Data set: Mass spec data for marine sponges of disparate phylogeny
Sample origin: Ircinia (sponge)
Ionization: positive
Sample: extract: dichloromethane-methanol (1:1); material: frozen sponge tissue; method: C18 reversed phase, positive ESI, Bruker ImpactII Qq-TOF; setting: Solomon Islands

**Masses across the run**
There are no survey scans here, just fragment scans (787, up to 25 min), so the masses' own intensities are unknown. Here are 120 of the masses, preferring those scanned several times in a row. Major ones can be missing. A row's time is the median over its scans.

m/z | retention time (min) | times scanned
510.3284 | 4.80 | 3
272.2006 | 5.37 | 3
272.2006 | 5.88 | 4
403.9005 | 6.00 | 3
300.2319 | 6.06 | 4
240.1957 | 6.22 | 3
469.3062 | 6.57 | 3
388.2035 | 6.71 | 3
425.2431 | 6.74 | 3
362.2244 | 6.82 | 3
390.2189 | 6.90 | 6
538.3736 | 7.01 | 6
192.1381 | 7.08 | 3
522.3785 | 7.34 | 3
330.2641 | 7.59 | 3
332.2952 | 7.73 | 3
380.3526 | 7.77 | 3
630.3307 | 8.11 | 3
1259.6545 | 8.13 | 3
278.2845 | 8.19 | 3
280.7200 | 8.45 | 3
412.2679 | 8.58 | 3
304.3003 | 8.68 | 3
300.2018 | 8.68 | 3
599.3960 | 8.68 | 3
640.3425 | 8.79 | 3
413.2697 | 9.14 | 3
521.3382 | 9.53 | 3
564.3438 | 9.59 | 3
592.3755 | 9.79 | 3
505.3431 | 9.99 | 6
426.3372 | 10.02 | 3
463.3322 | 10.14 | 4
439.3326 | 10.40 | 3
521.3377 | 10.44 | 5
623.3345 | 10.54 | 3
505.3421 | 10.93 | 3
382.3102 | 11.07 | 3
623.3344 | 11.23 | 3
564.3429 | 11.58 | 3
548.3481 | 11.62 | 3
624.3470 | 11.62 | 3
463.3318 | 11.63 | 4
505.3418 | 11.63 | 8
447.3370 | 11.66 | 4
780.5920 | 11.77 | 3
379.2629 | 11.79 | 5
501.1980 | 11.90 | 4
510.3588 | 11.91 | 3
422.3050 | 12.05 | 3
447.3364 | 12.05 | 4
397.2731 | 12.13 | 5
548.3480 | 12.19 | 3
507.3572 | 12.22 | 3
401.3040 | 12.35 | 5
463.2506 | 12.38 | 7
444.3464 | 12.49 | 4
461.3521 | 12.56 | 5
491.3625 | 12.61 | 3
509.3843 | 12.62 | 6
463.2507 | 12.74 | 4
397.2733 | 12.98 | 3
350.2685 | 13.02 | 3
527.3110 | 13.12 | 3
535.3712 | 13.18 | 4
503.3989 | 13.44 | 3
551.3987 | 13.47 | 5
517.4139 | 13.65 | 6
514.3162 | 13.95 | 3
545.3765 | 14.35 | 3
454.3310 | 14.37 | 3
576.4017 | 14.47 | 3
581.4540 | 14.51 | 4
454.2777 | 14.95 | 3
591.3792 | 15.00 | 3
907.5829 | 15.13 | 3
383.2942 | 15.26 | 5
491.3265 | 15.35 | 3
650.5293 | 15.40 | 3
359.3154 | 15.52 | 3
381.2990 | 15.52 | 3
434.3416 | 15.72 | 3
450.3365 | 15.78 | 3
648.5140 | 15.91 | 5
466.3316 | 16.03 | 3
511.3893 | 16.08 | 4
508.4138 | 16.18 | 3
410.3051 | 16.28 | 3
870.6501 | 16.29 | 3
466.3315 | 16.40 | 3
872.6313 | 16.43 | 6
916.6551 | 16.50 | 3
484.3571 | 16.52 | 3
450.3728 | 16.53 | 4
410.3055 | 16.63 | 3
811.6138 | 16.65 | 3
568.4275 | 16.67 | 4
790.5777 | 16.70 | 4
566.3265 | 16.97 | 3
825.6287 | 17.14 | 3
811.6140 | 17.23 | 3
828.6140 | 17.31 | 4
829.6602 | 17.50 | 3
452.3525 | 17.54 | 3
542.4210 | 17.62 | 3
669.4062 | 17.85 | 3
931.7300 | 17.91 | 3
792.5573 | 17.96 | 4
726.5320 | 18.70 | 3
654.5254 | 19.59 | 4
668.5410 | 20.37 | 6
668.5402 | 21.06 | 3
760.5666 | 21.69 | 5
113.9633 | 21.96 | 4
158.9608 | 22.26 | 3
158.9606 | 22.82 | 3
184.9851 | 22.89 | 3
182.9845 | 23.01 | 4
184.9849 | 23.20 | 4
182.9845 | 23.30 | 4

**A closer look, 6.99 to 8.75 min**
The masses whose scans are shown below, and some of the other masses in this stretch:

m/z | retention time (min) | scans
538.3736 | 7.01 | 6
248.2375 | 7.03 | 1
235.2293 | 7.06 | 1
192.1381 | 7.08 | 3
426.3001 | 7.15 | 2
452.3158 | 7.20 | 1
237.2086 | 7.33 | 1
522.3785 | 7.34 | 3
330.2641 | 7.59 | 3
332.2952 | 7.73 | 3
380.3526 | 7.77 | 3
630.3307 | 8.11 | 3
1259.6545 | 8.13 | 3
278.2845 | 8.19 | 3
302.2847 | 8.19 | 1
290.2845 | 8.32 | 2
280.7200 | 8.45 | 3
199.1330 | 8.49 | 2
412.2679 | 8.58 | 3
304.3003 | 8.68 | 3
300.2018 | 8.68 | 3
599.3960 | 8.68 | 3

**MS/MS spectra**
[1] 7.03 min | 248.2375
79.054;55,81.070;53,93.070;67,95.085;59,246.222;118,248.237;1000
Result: The ion is C17H30N+.
Peak formulas, by exact mass: 79.054: C6H7+; 81.070: C6H9+; 93.070: C7H9+; 95.085: C7H11+; 248.237: C17H30N+ precursor

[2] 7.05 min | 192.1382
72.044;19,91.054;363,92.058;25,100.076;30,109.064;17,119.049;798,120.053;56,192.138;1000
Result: The ion is C12H18NO+. Class: Benzene and substituted derivatives.
Peak formulas, by exact mass: 91.054: C7H7+; 119.049: C8H7O+ (loss of C4H11N); 192.138: C12H18NO+ precursor

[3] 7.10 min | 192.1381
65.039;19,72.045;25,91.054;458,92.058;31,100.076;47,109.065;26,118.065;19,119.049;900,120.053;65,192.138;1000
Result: Putatively DEET (C12H17NO, [M+H]+): CCN(CC)C(=O)c1cccc(C)c1. Class: Benzene and substituted derivatives.
Peak formulas, by exact mass: 72.045: C3H6NO+; 91.054: C7H7+; 100.076: C5H10NO+ (loss of C7H8); 109.065: C7H9O+ (loss of C5H9N); 118.065: C8H8N+ (loss of C4H10O); 119.049: C8H7O+ (loss of C4H11N); 192.138: C12H18NO+ precursor

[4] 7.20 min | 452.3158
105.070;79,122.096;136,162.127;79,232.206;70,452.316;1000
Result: Ion formula probably C29H42NO3+.
Peak formulas, by exact mass: 105.070: C8H9+; 122.096: C8H12N+; 162.127: C11H16N+; 232.206: C16H26N+; 452.316: C29H42NO3+ precursor

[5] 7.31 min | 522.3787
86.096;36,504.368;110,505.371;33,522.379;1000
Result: Ion formula probably C30H52NO6+.
Peak formulas, by exact mass: 86.096: C5H12N+; 504.368: C30H50NO5+ (loss of H2O); 522.379: C30H52NO6+ precursor
Ranked candidates for C30H48O6 [M+NH4]+: CC12CCC(C(C)(C)O)(OCC34CCC56CC57CCC(O)C(C)(C)C7CCC6C3(C)C(O)C(O)C14)O2: 0.26; CC1C(O)C2OC3(OC2C(C)(C)O)C1C1(C)CCC24CC25CCC(O)C(C)(C)C5CCC4C1(C)C3O: 0.07; none of these: 0.67

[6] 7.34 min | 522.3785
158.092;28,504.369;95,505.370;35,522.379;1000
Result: Ion C30H52NO6+, likely [M+H]+ of C30H51NO6; structure open. A better scan would help confirm this.
Peak formulas, by exact mass: 504.369: C30H50NO5+ (loss of H2O); 522.379: C30H52NO6+ precursor

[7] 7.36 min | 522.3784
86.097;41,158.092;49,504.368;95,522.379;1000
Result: Ion formula probably C30H52NO6+.
Peak formulas, by exact mass: 86.097: C5H12N+; 504.368: C30H50NO5+ (loss of H2O); 522.379: C30H52NO6+ precursor

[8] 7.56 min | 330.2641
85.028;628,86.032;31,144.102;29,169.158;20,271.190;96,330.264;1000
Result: acylcarnitine; CAR 11:0; C18H35NO4; [M+H]+.
Peak formulas, by exact mass: 85.028: C4H5O2+; 144.102: C7H14NO2+; 271.190: C15H27O4+ (loss of C3H9N); 330.264: C18H36NO4+ precursor

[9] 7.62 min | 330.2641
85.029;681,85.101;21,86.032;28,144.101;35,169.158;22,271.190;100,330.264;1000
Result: Fragments are those of a acylcarnitine. Mass fits CAR 11:0, C18H35NO4, as [M+H]+. Branching and the place of the chain on the backbone are not determined.
Peak formulas, by exact mass: 85.029: C4H5O2+; 144.101: C7H14NO2+; 271.190: C15H27O4+ (loss of C3H9N); 330.264: C18H36NO4+ precursor

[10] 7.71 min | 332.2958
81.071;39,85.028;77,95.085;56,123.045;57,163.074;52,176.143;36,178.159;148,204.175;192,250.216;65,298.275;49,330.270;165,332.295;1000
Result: The ion is C22H38NO+.
Peak formulas, by exact mass: 81.071: C6H9+; 95.085: C7H11+; 176.143: C12H18N+; 178.159: C12H20N+; 204.175: C14H22N+; 250.216: C16H28NO+ (loss of C6H10); 332.295: C22H38NO+ precursor

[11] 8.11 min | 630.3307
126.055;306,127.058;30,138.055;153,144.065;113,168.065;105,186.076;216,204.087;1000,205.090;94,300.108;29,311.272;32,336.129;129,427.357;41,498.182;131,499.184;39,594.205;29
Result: Candidate ion formulas, none certain: C31H52NO10S+, score 0.13. Low-mass fragments fit 144.065 C6H10NO3+.

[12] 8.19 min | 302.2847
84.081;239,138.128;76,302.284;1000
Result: Ion C21H36N+, likely [M+H]+ of C21H35N; structure open.
Peak formulas, by exact mass: 84.081: C5H10N+; 138.128: C9H16N+; 302.284: C21H36N+ precursor

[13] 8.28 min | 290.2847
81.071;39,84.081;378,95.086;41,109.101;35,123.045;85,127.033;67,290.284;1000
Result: Ion formula probably C20H36N+.
Peak formulas, by exact mass: 81.071: C6H9+; 84.081: C5H10N+; 95.086: C7H11+; 109.101: C8H13+; 290.284: C20H36N+ precursor

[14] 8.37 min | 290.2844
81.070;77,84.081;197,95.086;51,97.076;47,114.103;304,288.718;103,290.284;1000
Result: Low-mass fragments fit 95.086 C7H11+, 84.081 C5H10N+, 81.070 C6H9+. Commonly read as 84.081 (lysine or pipecolate immonium), though other structures fit.

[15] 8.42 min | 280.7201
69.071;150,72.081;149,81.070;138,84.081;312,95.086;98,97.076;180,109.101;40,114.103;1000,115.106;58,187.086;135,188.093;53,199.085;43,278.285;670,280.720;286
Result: Low-mass fragments fit 72.081 C4H10N+, 69.071 C5H9+.

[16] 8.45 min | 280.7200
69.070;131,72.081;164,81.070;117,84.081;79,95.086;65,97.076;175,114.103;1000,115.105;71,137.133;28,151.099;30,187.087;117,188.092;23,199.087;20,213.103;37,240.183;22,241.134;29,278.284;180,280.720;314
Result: Low-mass fragments fit 72.081 C4H10N+, 69.070 C5H9+.

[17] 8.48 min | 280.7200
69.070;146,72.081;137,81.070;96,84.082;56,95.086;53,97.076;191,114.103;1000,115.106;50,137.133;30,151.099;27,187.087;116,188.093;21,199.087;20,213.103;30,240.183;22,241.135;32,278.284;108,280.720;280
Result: Low-mass fragments fit 72.081 C4H10N+, 69.070 C5H9+.

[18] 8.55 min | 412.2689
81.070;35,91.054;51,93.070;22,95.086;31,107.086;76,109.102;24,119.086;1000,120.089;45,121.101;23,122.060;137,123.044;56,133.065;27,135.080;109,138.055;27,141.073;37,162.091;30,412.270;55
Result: Candidate ion formulas, none certain: C22H38NO6+, score 0.73. Assuming C22H38NO6+: fragment formulas: 135.080 C9H11O+, 123.044 C7H7O2+, 122.060 C7H8NO+, 119.086 C9H11+, 107.086 C8H11+, 91.054 C7H7+.

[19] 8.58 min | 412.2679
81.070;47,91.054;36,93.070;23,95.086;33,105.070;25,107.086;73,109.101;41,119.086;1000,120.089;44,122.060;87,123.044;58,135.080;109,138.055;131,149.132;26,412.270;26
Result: Candidate ion formulas, none certain: C22H38NO6+, score 0.64. Assuming C22H38NO6+: assigned product ions: 138.055 C7H8NO2+, 135.080 C9H11O+, 123.044 C7H7O2+, 122.060 C7H8NO+, 119.086 C9H11+, 109.101 C8H13+, 107.086 C8H11+, 81.070 C6H9+.

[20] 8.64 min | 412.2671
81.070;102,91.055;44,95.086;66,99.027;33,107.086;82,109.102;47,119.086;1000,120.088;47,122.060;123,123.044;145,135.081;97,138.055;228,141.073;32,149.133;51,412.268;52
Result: Candidate ion formulas, none certain: C22H38NO6+, score 0.36. Low-mass fragments fit 149.133 C11H17+, 119.086 C9H11+, 107.086 C8H11+, 95.086 C7H11+, 81.070 C6H9+.

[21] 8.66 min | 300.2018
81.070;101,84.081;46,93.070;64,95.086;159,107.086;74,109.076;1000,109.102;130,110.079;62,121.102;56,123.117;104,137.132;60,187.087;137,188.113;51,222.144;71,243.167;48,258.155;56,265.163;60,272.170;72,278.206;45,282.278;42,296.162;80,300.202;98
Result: Low-mass fragments fit 123.117 C9H15+, 121.102 C9H13+, 109.102 C8H13+, 109.076 C6H9N2+, 107.086 C8H11+, 95.086 C7H11+, 93.070 C7H9+, 81.070 C6H9+.

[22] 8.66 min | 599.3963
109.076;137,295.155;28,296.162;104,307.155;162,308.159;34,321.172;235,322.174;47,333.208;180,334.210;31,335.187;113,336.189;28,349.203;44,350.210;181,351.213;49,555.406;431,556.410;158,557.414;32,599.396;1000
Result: Ion formula probably C36H55O7+. A better scan would help confirm this.
Peak formulas, by exact mass: 295.155: C16H23O5+; 307.155: C17H23O5+; 321.172: C18H25O5+; 333.208: C20H29O4+; 335.187: C19H27O5+; 555.406: C35H55O5+ (loss of CO2); 599.396: C36H55O7+ precursor

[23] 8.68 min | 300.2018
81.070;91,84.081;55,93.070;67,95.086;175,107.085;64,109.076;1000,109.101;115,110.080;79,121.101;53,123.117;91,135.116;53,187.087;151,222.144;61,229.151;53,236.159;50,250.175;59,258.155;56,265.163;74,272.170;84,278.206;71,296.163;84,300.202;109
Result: Low-mass fragments fit 135.116 C10H15+, 123.117 C9H15+, 109.076 C6H9N2+, 95.086 C7H11+, 93.070 C7H9+, 84.081 C5H10N+, 81.070 C6H9+.

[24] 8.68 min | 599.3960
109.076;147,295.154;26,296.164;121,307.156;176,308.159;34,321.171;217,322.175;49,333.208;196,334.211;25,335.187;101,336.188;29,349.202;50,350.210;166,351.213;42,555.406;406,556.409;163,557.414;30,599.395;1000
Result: Ion formula probably C36H55O7+. A better scan would help confirm this.
Peak formulas, by exact mass: 295.154: C16H23O5+; 307.156: C17H23O5+; 321.171: C18H25O5+; 333.208: C20H29O4+; 335.187: C19H27O5+; 349.202: C20H29O5+; 555.406: C35H55O5+ (loss of CO2); 599.395: C36H55O7+ precursor

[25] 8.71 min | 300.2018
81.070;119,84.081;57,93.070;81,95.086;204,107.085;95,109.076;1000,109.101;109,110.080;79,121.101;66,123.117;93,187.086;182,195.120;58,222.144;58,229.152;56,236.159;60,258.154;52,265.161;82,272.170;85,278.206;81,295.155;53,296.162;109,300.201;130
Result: Low-mass fragments fit 109.076 C6H9N2+, 95.086 C7H11+, 93.070 C7H9+, 84.081 C5H10N+, 81.070 C6H9+.

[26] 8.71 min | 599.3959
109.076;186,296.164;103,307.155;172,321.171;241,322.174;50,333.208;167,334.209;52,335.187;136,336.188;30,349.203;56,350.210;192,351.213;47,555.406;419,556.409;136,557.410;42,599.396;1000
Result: Ion formula probably C36H55O7+. A better scan would help confirm this.
Peak formulas, by exact mass: 307.155: C17H23O5+; 321.171: C18H25O5+; 333.208: C20H29O4+; 335.187: C19H27O5+; 349.203: C20H29O5+; 555.406: C35H55O5+ (loss of CO2); 599.396: C36H55O7+ precursor

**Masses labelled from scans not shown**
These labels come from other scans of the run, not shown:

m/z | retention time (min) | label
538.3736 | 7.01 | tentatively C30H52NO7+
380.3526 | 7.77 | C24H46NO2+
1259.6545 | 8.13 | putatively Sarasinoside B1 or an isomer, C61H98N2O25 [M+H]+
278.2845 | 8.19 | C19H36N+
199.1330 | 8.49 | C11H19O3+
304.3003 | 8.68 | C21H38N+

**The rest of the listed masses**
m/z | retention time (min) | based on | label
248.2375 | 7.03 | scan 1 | C17H30N+
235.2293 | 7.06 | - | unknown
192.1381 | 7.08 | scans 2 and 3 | putatively DEET, C12H17NO [M+H]+
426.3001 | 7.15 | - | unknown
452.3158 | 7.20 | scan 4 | tentatively C29H42NO3+
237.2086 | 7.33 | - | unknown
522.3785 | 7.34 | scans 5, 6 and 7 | probably C30H51NO6 [M+H]+
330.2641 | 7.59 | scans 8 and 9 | CAR 11:0, C18H35NO4 [M+H]+
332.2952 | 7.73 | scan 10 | C22H38NO+
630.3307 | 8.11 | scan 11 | unknown
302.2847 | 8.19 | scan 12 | probably C21H35N [M+H]+
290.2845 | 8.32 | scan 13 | tentatively C20H36N+
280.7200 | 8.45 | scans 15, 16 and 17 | unknown
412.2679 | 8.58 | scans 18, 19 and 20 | unknown
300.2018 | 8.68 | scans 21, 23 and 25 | unknown
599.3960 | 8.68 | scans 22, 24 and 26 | tentatively C36H55O7+